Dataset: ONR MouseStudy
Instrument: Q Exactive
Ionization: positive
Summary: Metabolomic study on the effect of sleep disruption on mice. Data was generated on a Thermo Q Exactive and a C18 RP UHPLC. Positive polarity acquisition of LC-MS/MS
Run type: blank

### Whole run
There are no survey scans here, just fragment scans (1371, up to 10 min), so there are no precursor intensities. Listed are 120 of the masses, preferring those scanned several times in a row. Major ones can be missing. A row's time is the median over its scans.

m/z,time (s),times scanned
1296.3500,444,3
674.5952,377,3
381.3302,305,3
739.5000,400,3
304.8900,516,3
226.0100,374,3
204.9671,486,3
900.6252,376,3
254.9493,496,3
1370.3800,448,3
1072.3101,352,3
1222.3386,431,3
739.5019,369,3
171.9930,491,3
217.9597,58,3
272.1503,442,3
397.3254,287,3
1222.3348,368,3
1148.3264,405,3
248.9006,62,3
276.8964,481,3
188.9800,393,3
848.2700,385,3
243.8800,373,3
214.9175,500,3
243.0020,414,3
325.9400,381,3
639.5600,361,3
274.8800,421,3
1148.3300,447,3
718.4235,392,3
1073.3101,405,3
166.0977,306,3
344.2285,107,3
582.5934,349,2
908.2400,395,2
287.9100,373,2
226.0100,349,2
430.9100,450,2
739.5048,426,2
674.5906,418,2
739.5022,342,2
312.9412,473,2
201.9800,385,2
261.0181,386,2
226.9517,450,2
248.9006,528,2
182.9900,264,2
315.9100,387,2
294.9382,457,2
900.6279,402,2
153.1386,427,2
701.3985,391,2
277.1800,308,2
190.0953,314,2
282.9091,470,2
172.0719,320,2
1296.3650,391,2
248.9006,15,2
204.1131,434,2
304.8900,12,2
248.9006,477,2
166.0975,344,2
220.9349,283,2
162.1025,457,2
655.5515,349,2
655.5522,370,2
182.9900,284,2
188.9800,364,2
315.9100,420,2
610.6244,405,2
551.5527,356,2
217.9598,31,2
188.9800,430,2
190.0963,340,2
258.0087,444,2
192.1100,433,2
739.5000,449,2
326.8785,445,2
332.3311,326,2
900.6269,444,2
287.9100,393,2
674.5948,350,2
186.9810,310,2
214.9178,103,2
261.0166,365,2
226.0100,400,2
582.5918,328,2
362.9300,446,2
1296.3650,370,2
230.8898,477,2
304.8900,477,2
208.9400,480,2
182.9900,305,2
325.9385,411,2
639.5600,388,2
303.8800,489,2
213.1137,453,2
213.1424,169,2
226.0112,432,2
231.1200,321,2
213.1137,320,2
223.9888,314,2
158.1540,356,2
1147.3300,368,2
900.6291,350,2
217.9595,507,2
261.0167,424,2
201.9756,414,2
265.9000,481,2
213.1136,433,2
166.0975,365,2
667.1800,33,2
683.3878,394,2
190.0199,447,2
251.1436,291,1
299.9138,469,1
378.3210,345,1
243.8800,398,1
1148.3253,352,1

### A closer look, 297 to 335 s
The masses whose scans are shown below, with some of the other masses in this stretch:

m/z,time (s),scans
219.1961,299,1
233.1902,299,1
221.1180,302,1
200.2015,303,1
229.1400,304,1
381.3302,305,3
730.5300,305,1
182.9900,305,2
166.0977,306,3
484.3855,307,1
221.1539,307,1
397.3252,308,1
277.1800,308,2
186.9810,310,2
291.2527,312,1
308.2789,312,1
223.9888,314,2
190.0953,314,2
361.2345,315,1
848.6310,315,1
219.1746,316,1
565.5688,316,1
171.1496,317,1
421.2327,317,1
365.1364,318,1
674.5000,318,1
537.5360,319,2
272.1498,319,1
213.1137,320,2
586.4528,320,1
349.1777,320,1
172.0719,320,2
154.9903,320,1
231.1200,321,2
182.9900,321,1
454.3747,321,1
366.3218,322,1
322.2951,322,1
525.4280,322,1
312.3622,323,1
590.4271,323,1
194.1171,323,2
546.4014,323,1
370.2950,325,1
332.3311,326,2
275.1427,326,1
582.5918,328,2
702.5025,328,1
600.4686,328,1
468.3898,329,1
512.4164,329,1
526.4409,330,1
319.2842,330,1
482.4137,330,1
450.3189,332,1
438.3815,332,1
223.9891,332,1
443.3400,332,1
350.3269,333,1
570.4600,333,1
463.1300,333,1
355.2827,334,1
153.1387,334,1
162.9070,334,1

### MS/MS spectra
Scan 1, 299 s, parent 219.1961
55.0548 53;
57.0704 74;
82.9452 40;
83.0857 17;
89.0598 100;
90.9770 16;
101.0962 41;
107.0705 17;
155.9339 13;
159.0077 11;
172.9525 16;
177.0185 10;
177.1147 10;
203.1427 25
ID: [M+H]+ of C12H26O3; best candidate, uncertain: 1-[2-(2-butoxyethoxy)ethoxy]butane, CCCCOCCOCCOCCCC. This scan alone may not settle the call.
Chance of each structure for C12H26O3 [M+H]+:
  1-[2-(2-butoxyethoxy)ethoxy]butane, CCCCOCCOCCOCCCC (66%)
  something else (34%)
Fragment ions:
  55.0548: C4H7+
  57.0704: C4H9+
  83.0857: C6H11+
  101.0962: C6H13O+
  107.0705: C4H11O3+

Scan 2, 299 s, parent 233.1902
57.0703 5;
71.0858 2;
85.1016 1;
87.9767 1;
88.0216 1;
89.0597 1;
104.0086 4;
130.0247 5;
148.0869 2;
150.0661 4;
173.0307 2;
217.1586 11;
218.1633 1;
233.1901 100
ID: Best ion formula, uncertain: C16H25O+. This spectrum alone may not be enough to confirm it.

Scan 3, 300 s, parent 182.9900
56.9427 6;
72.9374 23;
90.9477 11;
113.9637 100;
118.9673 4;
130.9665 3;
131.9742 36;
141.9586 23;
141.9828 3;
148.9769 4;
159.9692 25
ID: Reads as inorganic or metal-containing ion.

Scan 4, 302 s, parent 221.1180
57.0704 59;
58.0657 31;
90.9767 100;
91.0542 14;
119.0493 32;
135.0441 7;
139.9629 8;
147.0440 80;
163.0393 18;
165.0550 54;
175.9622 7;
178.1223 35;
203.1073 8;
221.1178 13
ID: Ion C13H17O3+, likely [M+H]+ of C13H16O3; structure open.
Chance of each structure for C13H16O3 [M+H]+:
  3-(4-butoxyphenyl)prop-2-enoic acid, CCCCOc1ccc(C=CC(=O)O)cc1 (9%)
  3-[4-(2-methylpropoxy)phenyl]prop-2-enoic acid, CC(C)COc1ccc(C=CC(=O)O)cc1 (7%)
  3-(3-tert-butyl-4-hydroxyphenyl)prop-2-enoic acid, CC(C)(C)c1cc(C=CC(=O)O)ccc1O (3%)
  something else (81%)
Fragment ions:
  57.0704: C4H9+
  91.0542: C7H7+
  119.0493: C8H7O+
  135.0441: C8H7O2+ (C5H10O lost)
  147.0440: C9H7O2+ (C4H10O lost)
  163.0393: C9H7O3+ (C4H10 lost)
  165.0550: C9H9O3+ (C4H8 lost)
  203.1073: C13H15O2+ (H2O lost)
  221.1178: C13H17O3+ (precursor)

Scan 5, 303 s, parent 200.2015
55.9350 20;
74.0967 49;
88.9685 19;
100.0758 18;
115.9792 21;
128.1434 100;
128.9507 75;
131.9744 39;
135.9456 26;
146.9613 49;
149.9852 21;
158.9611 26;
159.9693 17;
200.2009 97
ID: Ion C12H26NO+, likely [M+H]+ of C12H25NO; structure open. Much of the strong signal is not assigned to this ion.

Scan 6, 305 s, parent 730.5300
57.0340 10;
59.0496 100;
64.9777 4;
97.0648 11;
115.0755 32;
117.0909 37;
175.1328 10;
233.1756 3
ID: Best ion formula, uncertain: C36H76NO13+.
Chance of each structure for C36H72O13 [M+NH4]+:
  CC(O)COC(C)COC(C)COC(C)COC(C)COC(C)COC(C)COC(C)COC(C)COC(C)COC(C)COCC1CO1 (in silico) (12%)
  something else (88%)
Fragment ions:
  57.0340: C3H5O+
  59.0496: C3H7O+
  97.0648: C6H9O+
  115.0755: C6H11O2+
  117.0909: C6H13O2+
  175.1328: C9H19O3+

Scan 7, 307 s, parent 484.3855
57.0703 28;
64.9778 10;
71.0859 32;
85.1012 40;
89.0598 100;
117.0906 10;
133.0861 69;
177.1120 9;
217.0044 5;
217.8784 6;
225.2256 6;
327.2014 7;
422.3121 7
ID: [M+NH4]+ of C24H50O8; a weak lead is CCCCCCCCCCOCCOCCOCCOCCOCCOCCOCCO or something close to it.
Fragment ions:
  57.0703: C4H9+
  71.0859: C5H11+
  85.1012: C6H13+
  89.0598: C4H9O2+
  117.0906: C6H13O2+
  133.0861: C6H13O3+
  177.1120: C8H17O4+
  327.2014: C14H31O8+
  422.3121: C21H44NO7+

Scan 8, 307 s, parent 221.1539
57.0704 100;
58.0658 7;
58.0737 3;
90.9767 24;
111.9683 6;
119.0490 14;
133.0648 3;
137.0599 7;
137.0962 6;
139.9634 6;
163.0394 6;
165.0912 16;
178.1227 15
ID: [M+H]+ of C14H20O2, probably 2,6-Di-tert-butyl-1,4-benzoquinone, CC(C)(C)C1=CC(=O)C=C(C(C)(C)C)C1=O.
Chance of each structure for C14H20O2 [M+H]+:
  2,6-Di-tert-butyl-1,4-benzoquinone, CC(C)(C)C1=CC(=O)C=C(C(C)(C)C)C1=O (82%)
  CC(C)(C)C1=CC(=O)C(C(C)(C)C)=CC1=O (7%)
  something else (11%)
Fragment ions:
  57.0704: C4H9+ from *C(C)(C)C
  119.0490: C8H7O+
  137.0599: C8H9O2+ (C6H12 lost)
  137.0962: C9H13O+ (C5H8O lost)
  165.0912: C10H13O2+ from *C1=CC(=O)C=C(C(C)(C)C)C1=O

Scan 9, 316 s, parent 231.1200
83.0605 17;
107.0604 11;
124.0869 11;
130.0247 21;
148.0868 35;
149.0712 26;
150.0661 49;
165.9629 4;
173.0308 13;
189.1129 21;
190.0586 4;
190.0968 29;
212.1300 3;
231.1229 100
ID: No confident formula. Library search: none.

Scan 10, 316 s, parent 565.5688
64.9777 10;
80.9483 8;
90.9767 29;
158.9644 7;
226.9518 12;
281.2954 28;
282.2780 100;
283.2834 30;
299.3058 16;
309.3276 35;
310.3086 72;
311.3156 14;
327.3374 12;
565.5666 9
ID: [M+H]+ of C36H72N2O2; probably N-[2-(hexadecanoylamino)ethyl]octadecanamide, CCCCCCCCCCCCCCCCCC(=O)NCCNC(=O)CCCCCCCCCCCCCCC or a near isomer.
Fragment ions:
  281.2954: C18H37N2+
  282.2780: C18H36NO+
  299.3058: C18H39N2O+
  309.3276: C20H41N2+
  310.3086: C20H40NO+
  327.3374: C20H43N2O+
  565.5666: C36H73N2O2+ (precursor)

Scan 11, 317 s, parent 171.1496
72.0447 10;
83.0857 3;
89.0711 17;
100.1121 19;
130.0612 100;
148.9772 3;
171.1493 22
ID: Ion C9H19N2O+, likely [M+H]+ of C9H18N2O; structure open. Much of the strong signal is not assigned to this ion.

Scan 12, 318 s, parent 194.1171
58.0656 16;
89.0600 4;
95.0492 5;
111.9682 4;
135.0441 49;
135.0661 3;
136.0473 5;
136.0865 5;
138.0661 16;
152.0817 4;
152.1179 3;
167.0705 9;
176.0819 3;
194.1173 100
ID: Ion C11H16NO2+, likely [M+H]+ of C11H15NO2; structure open. This scan alone may not settle the call.
Fragment ions:
  58.0656: C3H8N+
  95.0492: C6H7O+ (C5H9NO lost)
  135.0441: C8H7O2+ (C3H9N lost)
  194.1173: C11H16NO2+ (precursor)

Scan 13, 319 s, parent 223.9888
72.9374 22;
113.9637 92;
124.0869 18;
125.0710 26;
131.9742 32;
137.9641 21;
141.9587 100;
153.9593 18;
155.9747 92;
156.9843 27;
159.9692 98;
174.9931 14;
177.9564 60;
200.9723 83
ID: Reads as inorganic or metal-containing ion.

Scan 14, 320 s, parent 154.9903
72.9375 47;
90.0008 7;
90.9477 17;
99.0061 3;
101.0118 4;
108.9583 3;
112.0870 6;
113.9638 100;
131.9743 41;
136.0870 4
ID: Reads as inorganic or metal-containing ion.

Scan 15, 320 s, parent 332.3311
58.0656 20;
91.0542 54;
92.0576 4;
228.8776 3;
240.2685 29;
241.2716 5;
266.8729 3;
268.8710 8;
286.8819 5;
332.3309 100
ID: [M]+ of C23H42N; probably Benzyl-dimethyl-tetradecylammonium, CCCCCCCCCCCCCC[N+](C)(C)Cc1ccccc1 or a near isomer. This scan alone may not settle the call.
Fragment ions:
  58.0656: C3H8N+
  91.0542: C7H7+
  240.2685: C16H34N+ (C7H8 lost)
  332.3309: C23H42N+ (precursor)

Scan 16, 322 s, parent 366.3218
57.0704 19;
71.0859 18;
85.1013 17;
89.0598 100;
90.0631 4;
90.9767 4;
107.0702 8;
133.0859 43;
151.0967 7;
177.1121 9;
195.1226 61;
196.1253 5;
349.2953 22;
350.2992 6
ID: Ion C19H44NO5+, likely [M+NH4]+ of C19H40O5; structure open.
Chance of each structure for C19H40O5 [M+NH4]+:
  2-[2-[2-(2-undecoxyethoxy)ethoxy]ethoxy]ethanol, CCCCCCCCCCCOCCOCCOCCOCCO (49%)
  something else (51%)
Fragment ions:
  57.0704: C4H9+
  71.0859: C5H11+
  85.1013: C6H13+
  107.0702: C4H11O3+
  151.0967: C6H15O4+
  195.1226: C8H19O5+
  349.2953: C19H41O5+ (NH3 lost)

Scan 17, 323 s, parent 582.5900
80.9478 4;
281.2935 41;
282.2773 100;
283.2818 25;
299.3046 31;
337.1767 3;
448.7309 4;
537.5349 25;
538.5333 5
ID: Best ion formula, uncertain: C36H76N3O2+.

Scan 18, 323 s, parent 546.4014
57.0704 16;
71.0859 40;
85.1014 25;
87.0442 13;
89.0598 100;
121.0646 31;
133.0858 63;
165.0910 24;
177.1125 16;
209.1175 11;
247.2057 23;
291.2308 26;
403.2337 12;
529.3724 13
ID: Ion C29H56NO8+, likely [M+NH4]+ of C29H52O8; structure open.
Chance of each structure for C29H52O8 [M+NH4]+:
  CCCCCCCCCc1ccc(OCCOCCOCCOCCOCCOCCOCCO)cc1 (49%)
  CCCCCCC(C)(C)c1ccc(OCCOCCOCCOCCOCCOCCOCCO)cc1 (6%)
  CCC(C)CCC(CC)c1ccc(OCCOCCOCCOCCOCCOCCOCCO)cc1 (5%)
  CC(C)CCCCCCc1ccc(OCCOCCOCCOCCOCCOCCOCCO)cc1 (3%)
  something else (37%)
Fragment ions:
  57.0704: C4H9+
  71.0859: C5H11+
  85.1014: C6H13+
  87.0442: C4H7O2+
  121.0646: C8H9O+
  165.0910: C10H13O2+
  209.1175: C12H17O3+
  247.2057: C17H27O+
  291.2308: C19H31O2+
  403.2337: C20H35O8+
  529.3724: C29H53O8+ (NH3 lost)

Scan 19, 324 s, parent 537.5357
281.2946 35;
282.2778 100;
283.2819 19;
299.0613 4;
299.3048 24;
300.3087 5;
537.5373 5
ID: [M+H]+ of C34H68N2O2; a weak lead is N-[2-(hexadecanoylamino)ethyl]hexadecanamide, CCCCCCCCCCCCCCCC(=O)NCCNC(=O)CCCCCCCCCCCCCCC or something close to it.
Fragment ions:
  281.2946: C18H37N2+
  282.2778: C18H36NO+
  299.3048: C18H39N2O+
  537.5373: C34H69N2O2+ (precursor)

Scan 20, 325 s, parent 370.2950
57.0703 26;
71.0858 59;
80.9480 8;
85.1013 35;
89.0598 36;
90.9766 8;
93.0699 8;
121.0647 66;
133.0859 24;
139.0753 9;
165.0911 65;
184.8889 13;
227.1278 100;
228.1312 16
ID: Ion C21H40NO4+, likely [M+NH4]+ of C21H36O4; structure open.
Fragment ions:
  57.0703: C4H9+
  71.0858: C5H11+
  85.1013: C6H13+
  93.0699: C7H9+
  121.0647: C8H9O+
  139.0753: C8H11O2+
  165.0911: C10H13O2+
  227.1278: C12H19O4+

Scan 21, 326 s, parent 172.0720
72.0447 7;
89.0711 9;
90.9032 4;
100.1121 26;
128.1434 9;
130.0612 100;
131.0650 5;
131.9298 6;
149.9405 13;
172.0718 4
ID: Ion C6H10N3O3+, likely [M+H]+ of C6H9N3O3; structure open.
Chance of each structure for C6H9N3O3 [M+H]+:
  1-[2-(nitromethylidene)imidazolidin-1-yl]ethanone, CC(=O)N1CCNC1=C[N+](=O)[O-] (11%)
  something else (89%)
Fragment ions:
  72.0447: C3H6NO+
  89.0711: C3H9N2O+ (C3HNO2 lost)
  130.0612: C4H8N3O2+ (C2H2O lost)
  172.0718: C6H10N3O3+ (precursor)

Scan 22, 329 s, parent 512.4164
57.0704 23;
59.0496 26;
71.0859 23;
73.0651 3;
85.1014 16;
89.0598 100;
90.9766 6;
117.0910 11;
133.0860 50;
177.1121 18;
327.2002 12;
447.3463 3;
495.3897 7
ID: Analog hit: Polidocanol | CCCCCCCCCCCCOCCOCCOCCOCCOCCOCCOCCOCCOCCO | [M+NH4]+ | delta -88.0524 | -C4H8O2. (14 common, 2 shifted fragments) That gives C26H54O8 ([M+NH4]+). The formula is firmer than the structure.
Fragment ions:
  57.0704: C4H9+
  71.0859: C5H11+
  73.0651: C4H9O+
  85.1014: C6H13+
  89.0598: C4H9O2+
  117.0910: C6H13O2+
  133.0860: C6H13O3+
  177.1121: C8H17O4+
  327.2002: C14H31O8+
  495.3897: C26H55O8+ (NH3 lost)

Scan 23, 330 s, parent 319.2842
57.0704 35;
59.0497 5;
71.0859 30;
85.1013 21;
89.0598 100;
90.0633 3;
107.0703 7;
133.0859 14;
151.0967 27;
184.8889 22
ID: Putatively Triethylene Glycol Monododecyl Ether (C18H38O4, [M+H]+): C(CCCCCC)CCCCCOCCOCCOCCO Chain, branch and double-bond positions are not determined.
Fragment ions:
  57.0704: C4H9+
  71.0859: C5H11+
  85.1013: C6H13+
  107.0703: C4H11O3+
  151.0967: C6H15O4+

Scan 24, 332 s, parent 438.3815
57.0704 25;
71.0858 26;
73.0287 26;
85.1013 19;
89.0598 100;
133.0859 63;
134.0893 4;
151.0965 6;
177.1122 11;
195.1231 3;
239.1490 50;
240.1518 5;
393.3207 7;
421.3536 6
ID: Ion C23H52NO6+, likely [M+NH4]+ of C23H48O6; structure open. Class: Organooxygen compounds.
Chance of each structure for C23H48O6 [M+NH4]+:
  2-[2-[2-[2-(2-tridecoxyethoxy)ethoxy]ethoxy]ethoxy]ethanol, CCCCCCCCCCCCCOCCOCCOCCOCCOCCO (44%)
  something else (56%)
Fragment ions:
  57.0704: C4H9+
  71.0858: C5H11+
  73.0287: C3H5O2+
  85.1013: C6H13+
  151.0965: C6H15O4+
  239.1490: C10H23O6+
  393.3207: C21H45O6+ (C2H7N lost)
  421.3536: C23H49O6+ (NH3 lost)

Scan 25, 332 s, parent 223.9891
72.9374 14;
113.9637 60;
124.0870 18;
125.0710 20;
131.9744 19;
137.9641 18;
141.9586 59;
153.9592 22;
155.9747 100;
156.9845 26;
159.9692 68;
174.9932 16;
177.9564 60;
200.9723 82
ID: Reads as inorganic or metal-containing ion.

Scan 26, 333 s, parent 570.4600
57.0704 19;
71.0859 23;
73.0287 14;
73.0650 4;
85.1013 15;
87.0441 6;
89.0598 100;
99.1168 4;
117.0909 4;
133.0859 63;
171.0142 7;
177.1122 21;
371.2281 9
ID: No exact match. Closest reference: Polidocanol, CCCCCCCCCCCCOCCOCCOCCOCCOCCOCCOCCOCCOCCO ([M+NH4]+ 600.4681), shifted by -30.0106 (-CH2O). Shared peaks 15, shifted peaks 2. So [M+NH4]+ of C29H60O9. The link is tentative.
Fragment ions:
  57.0704: C4H9+
  71.0859: C5H11+
  73.0650: C4H9O+
  85.1013: C6H13+
  87.0441: C4H7O2+
  89.0598: C4H9O2+
  99.1168: C7H15+
  117.0909: C6H13O2+
  133.0859: C6H13O3+
  177.1122: C8H17O4+

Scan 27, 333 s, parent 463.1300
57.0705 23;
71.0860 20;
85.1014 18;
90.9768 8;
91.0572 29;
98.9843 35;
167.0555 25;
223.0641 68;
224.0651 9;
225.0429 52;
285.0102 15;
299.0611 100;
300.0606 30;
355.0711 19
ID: Reads as siloxane background ion.

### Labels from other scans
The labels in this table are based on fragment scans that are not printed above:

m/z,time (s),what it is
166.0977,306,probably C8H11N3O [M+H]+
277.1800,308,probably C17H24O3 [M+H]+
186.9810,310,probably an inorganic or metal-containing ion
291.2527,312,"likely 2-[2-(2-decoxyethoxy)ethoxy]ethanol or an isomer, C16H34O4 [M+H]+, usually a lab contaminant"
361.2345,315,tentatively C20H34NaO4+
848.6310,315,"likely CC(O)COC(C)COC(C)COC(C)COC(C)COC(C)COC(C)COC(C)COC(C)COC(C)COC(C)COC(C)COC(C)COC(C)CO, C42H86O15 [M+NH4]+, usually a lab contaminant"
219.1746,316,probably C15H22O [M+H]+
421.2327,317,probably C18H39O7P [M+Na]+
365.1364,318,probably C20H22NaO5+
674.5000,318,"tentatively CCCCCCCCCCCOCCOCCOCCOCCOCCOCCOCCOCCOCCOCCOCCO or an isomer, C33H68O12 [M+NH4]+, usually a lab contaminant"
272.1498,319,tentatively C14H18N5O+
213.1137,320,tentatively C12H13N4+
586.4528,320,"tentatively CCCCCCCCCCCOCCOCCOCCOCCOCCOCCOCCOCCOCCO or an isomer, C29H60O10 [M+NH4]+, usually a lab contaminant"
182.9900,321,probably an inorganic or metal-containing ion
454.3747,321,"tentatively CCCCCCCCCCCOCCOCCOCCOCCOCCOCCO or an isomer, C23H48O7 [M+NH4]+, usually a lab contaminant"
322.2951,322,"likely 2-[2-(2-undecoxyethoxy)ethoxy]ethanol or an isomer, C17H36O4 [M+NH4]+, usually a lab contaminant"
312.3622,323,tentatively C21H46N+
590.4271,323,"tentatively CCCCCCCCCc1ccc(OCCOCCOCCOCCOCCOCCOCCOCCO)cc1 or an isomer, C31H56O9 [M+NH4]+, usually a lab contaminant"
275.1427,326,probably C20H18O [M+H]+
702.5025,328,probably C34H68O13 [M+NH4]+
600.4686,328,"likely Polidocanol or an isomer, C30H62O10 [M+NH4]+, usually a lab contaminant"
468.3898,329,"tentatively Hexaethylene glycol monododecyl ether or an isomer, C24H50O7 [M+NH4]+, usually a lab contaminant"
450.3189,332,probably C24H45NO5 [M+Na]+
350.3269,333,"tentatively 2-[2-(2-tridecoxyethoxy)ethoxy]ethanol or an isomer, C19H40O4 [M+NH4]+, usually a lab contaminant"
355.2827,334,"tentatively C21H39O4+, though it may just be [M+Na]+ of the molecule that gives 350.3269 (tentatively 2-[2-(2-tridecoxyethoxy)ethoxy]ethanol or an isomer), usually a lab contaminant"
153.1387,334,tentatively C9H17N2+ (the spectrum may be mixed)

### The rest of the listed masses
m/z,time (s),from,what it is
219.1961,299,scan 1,"tentatively 1-[2-(2-butoxyethoxy)ethoxy]butane, C12H26O3 [M+H]+, usually a lab contaminant"
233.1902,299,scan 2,tentatively C16H25O+
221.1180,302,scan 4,probably C13H16O3 [M+H]+
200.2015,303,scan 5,probably C12H25NO [M+H]+ (the spectrum may be mixed)
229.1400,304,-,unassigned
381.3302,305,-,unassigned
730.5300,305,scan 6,tentatively C36H76NO13+
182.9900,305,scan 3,probably an inorganic or metal-containing ion
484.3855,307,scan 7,"tentatively CCCCCCCCCCOCCOCCOCCOCCOCCOCCOCCO or an isomer, C24H50O8 [M+NH4]+, usually a lab contaminant"
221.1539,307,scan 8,"likely 2,6-Di-tert-butyl-1,4-benzoquinone, C14H20O2 [M+H]+, usually a lab contaminant"
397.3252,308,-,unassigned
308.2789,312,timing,"probably [M+NH4]+ of the molecule that gives 291.2527 (likely 2-[2-(2-decoxyethoxy)ethoxy]ethanol or an isomer), usually a lab contaminant"
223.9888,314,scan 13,probably an inorganic or metal-containing ion
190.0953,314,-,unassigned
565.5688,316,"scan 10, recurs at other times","likely N-[2-(hexadecanoylamino)ethyl]octadecanamide or an isomer, C36H72N2O2 [M+H]+, usually a lab contaminant (perhaps background, or a peak's tail)"
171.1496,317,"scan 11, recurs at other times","probably C9H18N2O [M+H]+ (the spectrum may be mixed) (perhaps background, or a peak's tail)"
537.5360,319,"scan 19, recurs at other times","tentatively N-[2-(hexadecanoylamino)ethyl]hexadecanamide or an isomer, C34H68N2O2 [M+H]+, usually a lab contaminant (perhaps background, or a peak's tail)"
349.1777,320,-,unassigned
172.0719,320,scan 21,probably C6H9N3O3 [M+H]+
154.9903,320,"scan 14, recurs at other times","probably an inorganic or metal-containing ion (perhaps background, or a peak's tail)"
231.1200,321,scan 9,unassigned
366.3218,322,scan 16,"probably C19H40O5 [M+NH4]+, in a PEG-type series, so probably a contaminant"
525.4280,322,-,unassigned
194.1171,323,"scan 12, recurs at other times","probably C11H15NO2 [M+H]+ (perhaps background, or a peak's tail)"
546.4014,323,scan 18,"probably C29H52O8 [M+NH4]+, in a PEG-type series, so probably a contaminant"
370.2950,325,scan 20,"probably C21H36O4 [M+NH4]+, in a PEG-type series, so probably a contaminant"
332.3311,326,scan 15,"likely Benzyl-dimethyl-tetradecylammonium or an isomer, C23H42N [M]+, usually a lab contaminant"
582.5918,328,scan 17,tentatively C36H76N3O2+
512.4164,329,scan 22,probably C26H54O8 [M+NH4]+
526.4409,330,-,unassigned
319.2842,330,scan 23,"putatively Triethylene Glycol Monododecyl Ether or an isomer, C18H38O4 [M+H]+, usually a lab contaminant"
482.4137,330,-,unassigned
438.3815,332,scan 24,probably C23H48O6 [M+NH4]+
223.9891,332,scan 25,probably an inorganic or metal-containing ion
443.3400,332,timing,probably [M+Na]+ of the molecule that gives 438.3815 (C23H48O6)
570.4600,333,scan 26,probably C29H60O9 [M+NH4]+
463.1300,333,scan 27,probably a siloxane background ion
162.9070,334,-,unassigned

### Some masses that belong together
- At 312 s, 2 masses probably come from one molecule, likely 2-[2-(2-decoxyethoxy)ethoxy]ethanol or an isomer (C16H34O4), usually a lab contaminant: 291.2527 [M+H]+ and 308.2789 [M+NH4]+.
- At 332 s, 2 masses probably come from one molecule, C23H48O6: 438.3815 [M+NH4]+ and 443.3400 [M+Na]+.